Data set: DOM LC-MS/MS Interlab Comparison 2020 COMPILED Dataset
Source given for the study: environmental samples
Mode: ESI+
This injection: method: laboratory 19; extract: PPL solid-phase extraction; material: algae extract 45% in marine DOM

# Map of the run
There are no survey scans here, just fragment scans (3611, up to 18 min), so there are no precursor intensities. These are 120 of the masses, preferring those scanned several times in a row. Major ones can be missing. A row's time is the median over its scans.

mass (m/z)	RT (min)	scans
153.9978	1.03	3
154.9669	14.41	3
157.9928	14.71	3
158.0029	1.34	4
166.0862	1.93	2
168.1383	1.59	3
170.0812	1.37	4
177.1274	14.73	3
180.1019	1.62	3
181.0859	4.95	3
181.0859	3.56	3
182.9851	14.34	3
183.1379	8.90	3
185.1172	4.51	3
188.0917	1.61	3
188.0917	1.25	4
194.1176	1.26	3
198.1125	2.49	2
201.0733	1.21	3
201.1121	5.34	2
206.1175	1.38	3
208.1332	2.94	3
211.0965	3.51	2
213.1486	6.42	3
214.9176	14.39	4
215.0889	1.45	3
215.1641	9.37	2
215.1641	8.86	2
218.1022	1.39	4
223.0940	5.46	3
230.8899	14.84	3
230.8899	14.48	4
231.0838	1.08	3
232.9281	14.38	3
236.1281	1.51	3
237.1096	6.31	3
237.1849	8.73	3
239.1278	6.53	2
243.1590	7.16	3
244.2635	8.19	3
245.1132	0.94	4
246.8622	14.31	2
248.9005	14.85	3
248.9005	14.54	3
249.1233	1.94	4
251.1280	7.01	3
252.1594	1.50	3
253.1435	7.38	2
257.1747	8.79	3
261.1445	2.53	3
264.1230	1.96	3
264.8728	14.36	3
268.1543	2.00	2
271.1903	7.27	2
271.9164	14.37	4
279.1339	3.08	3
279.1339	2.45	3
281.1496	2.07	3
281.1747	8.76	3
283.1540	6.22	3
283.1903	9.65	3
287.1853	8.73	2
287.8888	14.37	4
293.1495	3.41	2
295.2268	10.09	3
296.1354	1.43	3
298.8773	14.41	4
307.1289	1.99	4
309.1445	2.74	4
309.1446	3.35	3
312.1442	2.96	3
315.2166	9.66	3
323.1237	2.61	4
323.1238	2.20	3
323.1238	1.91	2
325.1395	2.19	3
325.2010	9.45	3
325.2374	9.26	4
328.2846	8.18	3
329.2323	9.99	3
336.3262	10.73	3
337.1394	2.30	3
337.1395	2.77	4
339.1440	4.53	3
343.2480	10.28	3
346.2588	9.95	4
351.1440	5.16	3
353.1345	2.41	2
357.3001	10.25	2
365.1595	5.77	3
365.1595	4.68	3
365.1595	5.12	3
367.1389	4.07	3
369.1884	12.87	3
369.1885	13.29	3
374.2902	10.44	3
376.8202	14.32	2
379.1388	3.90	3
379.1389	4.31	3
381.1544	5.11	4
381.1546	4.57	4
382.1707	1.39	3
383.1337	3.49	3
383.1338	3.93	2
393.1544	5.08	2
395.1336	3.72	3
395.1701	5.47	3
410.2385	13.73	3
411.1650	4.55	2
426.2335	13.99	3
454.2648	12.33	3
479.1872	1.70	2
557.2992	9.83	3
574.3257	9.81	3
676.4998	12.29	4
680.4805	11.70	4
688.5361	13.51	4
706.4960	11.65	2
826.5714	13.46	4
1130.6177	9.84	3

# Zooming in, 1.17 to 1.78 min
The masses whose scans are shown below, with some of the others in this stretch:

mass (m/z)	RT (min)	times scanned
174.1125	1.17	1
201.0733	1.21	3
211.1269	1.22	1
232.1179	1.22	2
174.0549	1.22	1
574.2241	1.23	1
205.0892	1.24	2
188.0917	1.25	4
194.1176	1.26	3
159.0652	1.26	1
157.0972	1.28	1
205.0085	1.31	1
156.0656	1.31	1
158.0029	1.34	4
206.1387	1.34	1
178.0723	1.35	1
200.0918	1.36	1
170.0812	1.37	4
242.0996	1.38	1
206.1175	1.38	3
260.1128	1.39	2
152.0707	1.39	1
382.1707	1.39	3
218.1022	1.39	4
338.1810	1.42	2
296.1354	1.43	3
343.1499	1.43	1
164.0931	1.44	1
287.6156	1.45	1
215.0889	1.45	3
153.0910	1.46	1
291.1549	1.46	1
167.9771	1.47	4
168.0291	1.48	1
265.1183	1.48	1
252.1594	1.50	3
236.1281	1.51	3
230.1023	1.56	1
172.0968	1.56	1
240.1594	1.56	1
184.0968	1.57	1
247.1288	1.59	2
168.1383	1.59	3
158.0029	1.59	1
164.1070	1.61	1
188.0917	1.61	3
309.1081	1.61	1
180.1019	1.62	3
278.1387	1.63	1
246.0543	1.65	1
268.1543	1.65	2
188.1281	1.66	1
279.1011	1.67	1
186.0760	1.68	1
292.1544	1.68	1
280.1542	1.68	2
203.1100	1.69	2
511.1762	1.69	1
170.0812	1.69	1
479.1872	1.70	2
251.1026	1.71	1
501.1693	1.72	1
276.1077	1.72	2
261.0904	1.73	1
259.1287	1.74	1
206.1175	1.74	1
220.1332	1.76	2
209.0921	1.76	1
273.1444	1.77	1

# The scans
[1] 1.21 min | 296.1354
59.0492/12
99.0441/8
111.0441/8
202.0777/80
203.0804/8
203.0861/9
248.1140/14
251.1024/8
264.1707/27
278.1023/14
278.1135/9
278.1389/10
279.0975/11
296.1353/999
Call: By mass alone: 111.0441 C6H7O2+, 99.0441 C5H7O2+, 59.0492 C3H7O+.

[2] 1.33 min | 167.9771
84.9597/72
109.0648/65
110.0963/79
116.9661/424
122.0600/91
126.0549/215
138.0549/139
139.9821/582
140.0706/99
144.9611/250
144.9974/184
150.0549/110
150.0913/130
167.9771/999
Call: Reads as inorganic or metal-containing ion. A better scan would help confirm this.

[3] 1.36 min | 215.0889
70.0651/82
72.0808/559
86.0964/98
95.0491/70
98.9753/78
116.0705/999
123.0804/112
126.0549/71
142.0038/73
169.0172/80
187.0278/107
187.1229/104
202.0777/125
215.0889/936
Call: Ion formula C8H16NaO5+; adduct and structure open. Another ion of the same compound would help confirm this.

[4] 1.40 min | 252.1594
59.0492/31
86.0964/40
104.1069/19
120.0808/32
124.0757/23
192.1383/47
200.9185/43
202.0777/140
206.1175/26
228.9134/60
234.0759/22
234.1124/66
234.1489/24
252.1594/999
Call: Ion formula probably C14H22NO3+. A better scan would help confirm this.

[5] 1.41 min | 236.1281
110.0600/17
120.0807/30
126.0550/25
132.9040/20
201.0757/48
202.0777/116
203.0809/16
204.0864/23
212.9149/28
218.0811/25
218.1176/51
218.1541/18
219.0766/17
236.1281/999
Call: Ion formula probably C13H18NO3+.

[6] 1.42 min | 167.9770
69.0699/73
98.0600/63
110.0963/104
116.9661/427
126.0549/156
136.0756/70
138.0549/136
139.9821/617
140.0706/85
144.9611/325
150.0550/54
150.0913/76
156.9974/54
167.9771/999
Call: Reads as inorganic or metal-containing ion. A better scan would help confirm this.

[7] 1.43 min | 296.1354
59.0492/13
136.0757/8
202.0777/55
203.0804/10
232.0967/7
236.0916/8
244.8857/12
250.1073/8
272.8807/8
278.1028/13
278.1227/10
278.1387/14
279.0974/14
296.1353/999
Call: By mass alone: 136.0757 C8H10NO+, 59.0492 C3H7O+.

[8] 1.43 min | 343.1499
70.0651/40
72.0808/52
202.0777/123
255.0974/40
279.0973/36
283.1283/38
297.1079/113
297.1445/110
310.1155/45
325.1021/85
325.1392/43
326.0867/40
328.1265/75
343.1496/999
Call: Ion C15H23N2O7+, likely [M+H]+ of C15H22N2O7; structure open. Likely class: Carboxylic acids and derivatives. A better scan would help confirm this.
Assigned peaks: 70.0651 C4H8N+; 72.0808 C4H10N+; 255.0974 C11H15N2O5+ (loss of C4H8O2); 279.0973 C13H15N2O5+; 283.1283 C13H19N2O5+ (loss of C2H4O2); 297.1079 C13H17N2O6+ (loss of C2H6O); 297.1445 C14H21N2O5+ (loss of CH2O2); 310.1155 C14H18N2O6+•; 325.1392 C15H21N2O6+ (loss of H2O); 328.1265 C14H20N2O7+•; 343.1496 C15H23N2O7+ (precursor)

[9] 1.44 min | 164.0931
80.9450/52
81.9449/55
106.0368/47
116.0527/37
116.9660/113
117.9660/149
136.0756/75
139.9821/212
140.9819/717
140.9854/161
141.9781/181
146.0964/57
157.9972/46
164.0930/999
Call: By mass alone: 136.0756 C8H10NO+.

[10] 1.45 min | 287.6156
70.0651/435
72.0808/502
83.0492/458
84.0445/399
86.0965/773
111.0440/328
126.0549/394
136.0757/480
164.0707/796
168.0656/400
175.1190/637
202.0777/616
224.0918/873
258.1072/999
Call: By mass alone: 86.0965 C5H12N+, 84.0445 C4H6NO+, 83.0492 C5H7O+, 72.0808 C4H10N+, 70.0651 C4H8N+. Often a marker: 86.0965 (leucine or isoleucine immonium), 84.0445 (glutamate or glutamine fragment), 70.0651 (proline immonium); isomers are possible.

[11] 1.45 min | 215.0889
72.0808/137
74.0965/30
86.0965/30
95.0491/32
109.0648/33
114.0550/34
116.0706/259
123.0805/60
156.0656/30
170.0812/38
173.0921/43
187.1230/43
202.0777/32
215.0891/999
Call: By mass alone: 173.0921 C7H13N2O3+, 170.0812 C8H12NO3+, 156.0656 C7H10NO3+, 72.0808 C4H10N+.

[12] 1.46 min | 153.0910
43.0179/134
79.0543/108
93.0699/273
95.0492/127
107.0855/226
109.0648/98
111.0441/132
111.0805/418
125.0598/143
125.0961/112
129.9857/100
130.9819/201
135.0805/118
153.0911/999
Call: Ion C9H13O2+, likely [M+H]+ of C9H12O2; structure open.
Assigned peaks: 43.0179 C2H3O+ (loss of C7H10O); 79.0543 C6H7+ (loss of C3H6O2); 93.0699 C7H9+ (loss of C2H4O2); 95.0492 C6H7O+ (loss of C3H6O); 107.0855 C8H11+ (loss of CH2O2); 109.0648 C7H9O+ (loss of C2H4O); 111.0441 C6H7O2+ (loss of C3H6); 111.0805 C7H11O+ (loss of C2H2O); 125.0598 C7H9O2+ (loss of C2H4); 125.0961 C8H13O+ (loss of CO); 135.0805 C9H11O+ (loss of H2O); 153.0911 C9H13O2+ (precursor)

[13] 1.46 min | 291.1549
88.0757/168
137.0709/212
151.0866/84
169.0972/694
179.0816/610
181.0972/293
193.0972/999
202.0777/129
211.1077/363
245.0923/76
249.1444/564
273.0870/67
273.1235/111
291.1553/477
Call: Ion C12H23N2O6+, likely [M+H]+ of C12H22N2O6; structure open.
Assigned peaks: 88.0757 C4H10NO+; 137.0709 C7H9N2O+; 151.0866 C8H11N2O+; 169.0972 C8H13N2O2+ (loss of C4H10O4); 179.0816 C9H11N2O2+; 181.0972 C9H13N2O2+; 193.0972 C10H13N2O2+; 211.1077 C10H15N2O3+; 249.1444 C10H21N2O5+ (loss of C2H2O); 291.1553 C12H23N2O6+ (precursor)

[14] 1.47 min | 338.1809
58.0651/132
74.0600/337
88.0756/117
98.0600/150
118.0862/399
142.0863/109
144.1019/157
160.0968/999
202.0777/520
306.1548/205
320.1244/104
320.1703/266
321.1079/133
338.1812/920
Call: Ion C14H28NO8+, likely [M+H]+ of C14H27NO8; structure open.
Assigned peaks: 58.0651 C3H8N+; 74.0600 C3H8NO+; 88.0756 C4H10NO+; 98.0600 C5H8NO+; 118.0862 C5H12NO2+; 142.0863 C7H12NO2+ (loss of C7H16O6); 144.1019 C7H14NO2+ (loss of C7H14O6); 160.0968 C7H14NO3+ (loss of C7H14O5); 306.1548 C13H24NO7+ (loss of CH4O); 320.1703 C14H26NO7+ (loss of H2O); 338.1812 C14H28NO8+ (precursor)

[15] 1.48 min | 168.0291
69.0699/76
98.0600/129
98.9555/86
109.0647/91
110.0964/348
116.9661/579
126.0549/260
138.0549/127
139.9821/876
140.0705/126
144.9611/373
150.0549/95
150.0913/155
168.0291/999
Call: Ion formula probably C7H6NO4+. This spectrum alone may not be enough to confirm it.

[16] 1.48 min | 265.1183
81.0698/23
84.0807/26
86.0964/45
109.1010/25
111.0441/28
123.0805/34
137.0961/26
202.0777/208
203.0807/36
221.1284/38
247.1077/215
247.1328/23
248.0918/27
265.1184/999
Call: Ion C13H17N2O4+, likely [M+H]+ of C13H16N2O4; structure open.
Assigned peaks: 81.0698 C6H9+ (loss of C7H8N2O4); 84.0807 C5H10N+ (loss of C8H7NO4); 86.0964 C5H12N+ (loss of C8H5NO4); 109.1010 C8H13+ (loss of C5H4N2O4); 111.0441 C6H7O2+ (loss of C7H10N2O2); 221.1284 C12H17N2O2+ (loss of CO2); 247.1077 C13H15N2O3+ (loss of H2O); 248.0918 C13H14NO4+ (loss of NH3); 265.1184 C13H17N2O4+ (precursor)

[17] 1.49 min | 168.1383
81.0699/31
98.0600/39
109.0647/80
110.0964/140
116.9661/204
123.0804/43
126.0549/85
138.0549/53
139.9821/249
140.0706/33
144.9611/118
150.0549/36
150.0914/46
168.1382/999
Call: Ion formula C10H18NO+; adduct and structure open. A better scan would help confirm this.

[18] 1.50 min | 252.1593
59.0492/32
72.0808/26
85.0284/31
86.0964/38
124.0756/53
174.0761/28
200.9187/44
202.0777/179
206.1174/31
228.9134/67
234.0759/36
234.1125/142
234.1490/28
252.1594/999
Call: Ion formula probably C14H22NO3+. A better scan would help confirm this.

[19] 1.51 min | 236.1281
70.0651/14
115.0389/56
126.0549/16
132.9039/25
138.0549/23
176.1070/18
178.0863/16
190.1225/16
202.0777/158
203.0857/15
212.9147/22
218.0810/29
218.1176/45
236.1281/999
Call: Ion formula probably C13H18NO3+.

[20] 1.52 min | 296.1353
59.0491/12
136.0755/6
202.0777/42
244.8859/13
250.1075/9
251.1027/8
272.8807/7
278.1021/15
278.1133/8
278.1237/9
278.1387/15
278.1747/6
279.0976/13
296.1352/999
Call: Precursor loses H2O to 278.1237. By mass alone: 136.0755 C8H10NO+, 59.0491 C3H7O+.

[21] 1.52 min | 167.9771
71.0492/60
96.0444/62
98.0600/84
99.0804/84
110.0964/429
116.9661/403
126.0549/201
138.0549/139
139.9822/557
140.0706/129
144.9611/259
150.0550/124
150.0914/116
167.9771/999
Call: Precursor loses CO to 139.9822.

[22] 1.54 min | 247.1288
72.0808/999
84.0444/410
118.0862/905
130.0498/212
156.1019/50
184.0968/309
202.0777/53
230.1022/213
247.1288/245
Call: Likely gamma-glutamylvaline, CC(C)C(NC(=O)CCC(N)C(=O)O)C(=O)O (C10H18N2O5, [M+H]+). Likely class: Carboxylic acids and derivatives.
Structure candidates for C10H18N2O5 [M+H]+, most likely first: gamma-glutamylvaline, CC(C)C(NC(=O)CCC(N)C(=O)O)C(=O)O, p=71%; 2-amino-5-[[(1S)-1-carboxybutyl]amino]-5-oxopentanoic acid, CCCC(NC(=O)CCC(N)C(=O)O)C(=O)O, p=4%; other, p=25%
Assigned peaks: 72.0808 C4H10N+ valine immonium; 84.0444 C4H6NO+ (loss of C6H13NO4); 118.0862 C5H12NO2+ (piece *NC(C(=O)O)C(C)C); 130.0498 C5H8NO3+ (piece *C(=O)CCC(N)C(=O)O); 156.1019 C8H14NO2+ (loss of C2H5NO3); 184.0968 C9H14NO3+ (loss of CH5NO2); 230.1022 C10H16NO5+ (loss of NH3); 247.1288 C10H19N2O5+ (precursor)

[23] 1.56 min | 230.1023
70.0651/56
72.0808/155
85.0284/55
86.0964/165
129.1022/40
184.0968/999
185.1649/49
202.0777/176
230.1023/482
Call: Comes out with scan 22, and the two masses fit one molecule, C10H18N2O5, as [M+H]+ there and [M+H-NH3]+ here. That would make the ion C10H16NO5+.
Assigned peaks: 70.0651 C4H8N+ (loss of C6H8O5); 72.0808 C4H10N+ (loss of C6H6O5); 85.0284 C4H5O2+ (loss of C6H11NO3); 86.0964 C5H12N+ (loss of C5H4O5); 184.0968 C9H14NO3+ (loss of CH2O2); 230.1023 C10H16NO5+ (precursor)

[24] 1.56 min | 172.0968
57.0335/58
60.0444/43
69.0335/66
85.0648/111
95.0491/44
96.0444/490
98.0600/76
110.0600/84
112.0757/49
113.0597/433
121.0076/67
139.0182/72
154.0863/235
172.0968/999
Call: Ion formula C8H14NO3+; adduct and structure open.
Assigned peaks: 57.0335 C3H5O+ (loss of C5H9NO2); 60.0444 C2H6NO+ (loss of C6H8O2); 69.0335 C4H5O+ (loss of C4H9NO2); 85.0648 C5H9O+ (loss of C3H5NO2); 95.0491 C6H7O+ (loss of C2H7NO2); 96.0444 C5H6NO+ (loss of C3H8O2); 98.0600 C5H8NO+ (loss of C3H6O2); 110.0600 C6H8NO+ (loss of C2H6O2); 112.0757 C6H10NO+ (loss of C2H4O2); 113.0597 C6H9O2+ (loss of C2H5NO); 154.0863 C8H12NO2+ (loss of H2O); 172.0968 C8H14NO3+ (precursor)

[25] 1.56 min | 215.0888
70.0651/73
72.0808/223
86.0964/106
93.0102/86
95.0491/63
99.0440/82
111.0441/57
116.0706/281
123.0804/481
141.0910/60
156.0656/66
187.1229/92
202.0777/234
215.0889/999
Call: By mass alone: 156.0656 C7H10NO3+, 72.0808 C4H10N+, 70.0651 C4H8N+. Often a marker: 70.0651 (proline immonium); isomers are possible.

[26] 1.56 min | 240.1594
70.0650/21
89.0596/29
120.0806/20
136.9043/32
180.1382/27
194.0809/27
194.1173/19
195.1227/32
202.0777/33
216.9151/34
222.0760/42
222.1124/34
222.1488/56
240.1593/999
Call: Ion formula probably C13H22NO3+.
Assigned peaks: 70.0650 C4H8N+ (loss of C9H14O3); 120.0806 C8H10N+ (loss of C5H12O3); 180.1382 C11H18NO+ (loss of C2H4O2); 194.1173 C11H16NO2+ (loss of C2H6O); 222.1488 C13H20NO2+ (loss of H2O); 240.1593 C13H22NO3+ (precursor)

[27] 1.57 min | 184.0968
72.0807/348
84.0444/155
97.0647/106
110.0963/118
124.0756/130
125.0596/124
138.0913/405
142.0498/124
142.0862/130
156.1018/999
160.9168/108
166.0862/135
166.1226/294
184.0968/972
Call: Ion formula C9H14NO3+; adduct and structure open. Possibly formed in the source.
Assigned peaks: 72.0807 C4H10N+ (loss of C5H4O3); 84.0444 C4H6NO+ (loss of C5H8O2); 97.0647 C6H9O+ (loss of C3H5NO2); 110.0963 C7H12N+ (loss of C2H2O3); 124.0756 C7H10NO+ (loss of C2H4O2); 125.0596 C7H9O2+ (loss of C2H5NO); 138.0913 C8H12NO+ (loss of CH2O2); 142.0498 C6H8NO3+ (loss of C3H6); 142.0862 C7H12NO2+ (loss of C2H2O); 156.1018 C8H14NO2+ (loss of CO); 166.0862 C9H12NO2+ (loss of H2O); 184.0968 C9H14NO3+ (precursor)

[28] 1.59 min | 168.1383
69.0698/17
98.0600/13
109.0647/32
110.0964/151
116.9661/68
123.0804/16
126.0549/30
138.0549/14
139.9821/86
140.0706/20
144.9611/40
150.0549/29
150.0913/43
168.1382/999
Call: Ion formula C10H18NO+; adduct and structure open.

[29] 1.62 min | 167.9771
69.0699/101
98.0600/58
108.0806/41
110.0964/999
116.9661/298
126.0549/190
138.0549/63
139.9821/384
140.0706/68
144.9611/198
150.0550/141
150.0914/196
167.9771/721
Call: Precursor loses CO to 139.9821.

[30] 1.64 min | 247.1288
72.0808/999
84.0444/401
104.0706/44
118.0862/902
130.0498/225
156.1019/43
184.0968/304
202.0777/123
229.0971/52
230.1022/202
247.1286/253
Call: Likely gamma-glutamylvaline, CC(C)C(NC(=O)CCC(N)C(=O)O)C(=O)O (C10H18N2O5, [M+H]+). Likely class: Carboxylic acids and derivatives.
Structure candidates for C10H18N2O5 [M+H]+, most likely first: gamma-glutamylvaline, CC(C)C(NC(=O)CCC(N)C(=O)O)C(=O)O, p=70%; 2-amino-5-[[(1S)-1-carboxybutyl]amino]-5-oxopentanoic acid, CCCC(NC(=O)CCC(N)C(=O)O)C(=O)O, p=4%; other, p=26%
Assigned peaks: 72.0808 C4H10N+ valine immonium; 84.0444 C4H6NO+ (loss of C6H13NO4); 104.0706 C4H10NO2+ (piece *CCC(N)C(=O)O); 118.0862 C5H12NO2+ (piece *NC(C(=O)O)C(C)C); 130.0498 C5H8NO3+ (piece *C(=O)CCC(N)C(=O)O); 156.1019 C8H14NO2+ (loss of C2H5NO3); 184.0968 C9H14NO3+ (loss of CH5NO2); 230.1022 C10H16NO5+ (loss of NH3); 247.1286 C10H19N2O5+ (precursor)

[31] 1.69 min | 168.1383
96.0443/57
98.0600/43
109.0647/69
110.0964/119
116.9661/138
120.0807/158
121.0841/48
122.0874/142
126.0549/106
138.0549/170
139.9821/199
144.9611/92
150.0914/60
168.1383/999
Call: Ion C10H18NO+, likely [M+H]+ of C10H17NO; structure open.

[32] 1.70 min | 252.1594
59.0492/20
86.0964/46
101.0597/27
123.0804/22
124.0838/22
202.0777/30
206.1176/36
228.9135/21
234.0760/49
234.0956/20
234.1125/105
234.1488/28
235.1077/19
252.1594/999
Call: Ion formula probably C14H22NO3+.

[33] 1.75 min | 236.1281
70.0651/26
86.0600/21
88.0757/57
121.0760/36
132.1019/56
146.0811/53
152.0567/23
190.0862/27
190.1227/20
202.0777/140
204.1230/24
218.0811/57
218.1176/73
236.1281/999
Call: Ion formula probably C13H18NO3+.
Assigned peaks: 70.0651 C4H8N+ (loss of C9H10O3); 86.0600 C4H8NO+ (loss of C9H10O2); 88.0757 C4H10NO+ (loss of C9H8O2); 132.1019 C6H14NO2+ (loss of C7H4O); 146.0811 C6H12NO3+ (loss of C7H6); 190.0862 C11H12NO2+ (loss of C2H6O); 190.1227 C12H16NO+ (loss of CH2O2); 218.1176 C13H16NO2+ (loss of H2O); 236.1281 C13H18NO3+ (precursor)

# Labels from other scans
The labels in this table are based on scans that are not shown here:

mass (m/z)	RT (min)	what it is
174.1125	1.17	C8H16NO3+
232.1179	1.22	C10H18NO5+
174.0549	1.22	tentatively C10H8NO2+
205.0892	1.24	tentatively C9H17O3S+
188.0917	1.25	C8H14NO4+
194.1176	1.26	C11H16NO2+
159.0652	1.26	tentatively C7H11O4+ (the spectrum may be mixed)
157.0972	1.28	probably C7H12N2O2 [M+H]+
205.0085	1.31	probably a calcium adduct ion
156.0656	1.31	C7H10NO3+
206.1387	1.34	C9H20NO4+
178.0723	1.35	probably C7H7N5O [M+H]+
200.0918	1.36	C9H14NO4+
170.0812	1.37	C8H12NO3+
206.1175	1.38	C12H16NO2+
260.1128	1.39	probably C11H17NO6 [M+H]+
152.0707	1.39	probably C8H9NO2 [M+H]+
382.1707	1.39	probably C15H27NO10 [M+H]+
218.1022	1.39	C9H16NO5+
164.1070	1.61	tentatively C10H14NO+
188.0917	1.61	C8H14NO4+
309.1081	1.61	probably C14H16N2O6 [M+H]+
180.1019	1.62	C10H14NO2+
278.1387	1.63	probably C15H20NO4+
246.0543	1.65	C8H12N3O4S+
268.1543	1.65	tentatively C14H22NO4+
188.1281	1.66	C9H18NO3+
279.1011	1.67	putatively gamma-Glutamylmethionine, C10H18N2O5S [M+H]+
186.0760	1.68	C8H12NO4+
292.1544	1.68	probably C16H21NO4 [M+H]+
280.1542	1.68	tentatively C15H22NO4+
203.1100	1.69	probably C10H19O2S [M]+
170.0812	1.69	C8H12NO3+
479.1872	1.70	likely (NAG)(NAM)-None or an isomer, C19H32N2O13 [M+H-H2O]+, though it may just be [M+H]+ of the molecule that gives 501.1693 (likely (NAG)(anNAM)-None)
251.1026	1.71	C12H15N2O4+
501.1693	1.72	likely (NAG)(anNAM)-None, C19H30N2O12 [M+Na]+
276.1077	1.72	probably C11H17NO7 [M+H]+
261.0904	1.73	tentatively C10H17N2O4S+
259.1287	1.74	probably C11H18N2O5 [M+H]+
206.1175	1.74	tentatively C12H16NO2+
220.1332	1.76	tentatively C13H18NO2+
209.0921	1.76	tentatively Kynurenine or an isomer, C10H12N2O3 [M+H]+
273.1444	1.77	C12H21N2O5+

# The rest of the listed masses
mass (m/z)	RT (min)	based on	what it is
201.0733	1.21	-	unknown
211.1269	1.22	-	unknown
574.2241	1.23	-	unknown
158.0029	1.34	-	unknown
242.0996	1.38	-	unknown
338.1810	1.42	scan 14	probably C14H27NO8 [M+H]+
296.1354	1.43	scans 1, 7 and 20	unknown
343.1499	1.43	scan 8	probably C15H22N2O7 [M+H]+
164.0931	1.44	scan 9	unknown
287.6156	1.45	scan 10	unknown
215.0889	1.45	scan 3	probably C8H16NaO5+
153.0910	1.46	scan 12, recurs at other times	probably C9H12O2 [M+H]+ (perhaps background, or a peak's tail)
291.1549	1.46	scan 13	probably C12H22N2O6 [M+H]+
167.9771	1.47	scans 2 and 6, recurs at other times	probably an inorganic or metal-containing ion (perhaps background, or a peak's tail)
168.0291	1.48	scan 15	tentatively C7H6NO4+
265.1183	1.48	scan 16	probably C13H16N2O4 [M+H]+
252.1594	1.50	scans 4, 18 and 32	tentatively C14H22NO3+
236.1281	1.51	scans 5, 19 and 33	tentatively C13H18NO3+
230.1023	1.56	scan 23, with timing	probably [M+H-NH3]+ of the molecule that gives 247.1288 (likely gamma-glutamylvaline)
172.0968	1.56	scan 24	C8H14NO3+
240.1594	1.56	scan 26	tentatively C13H22NO3+
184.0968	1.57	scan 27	C9H14NO3+
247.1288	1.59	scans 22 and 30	likely gamma-glutamylvaline, C10H18N2O5 [M+H]+
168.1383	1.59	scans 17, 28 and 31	probably C10H17NO [M+H]+
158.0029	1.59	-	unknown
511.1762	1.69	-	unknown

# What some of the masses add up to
- At 1.59 min, 2 masses probably come from one molecule, likely gamma-glutamylvaline (C10H18N2O5): 247.1288 [M+H]+ and 230.1023 [M+H-NH3]+.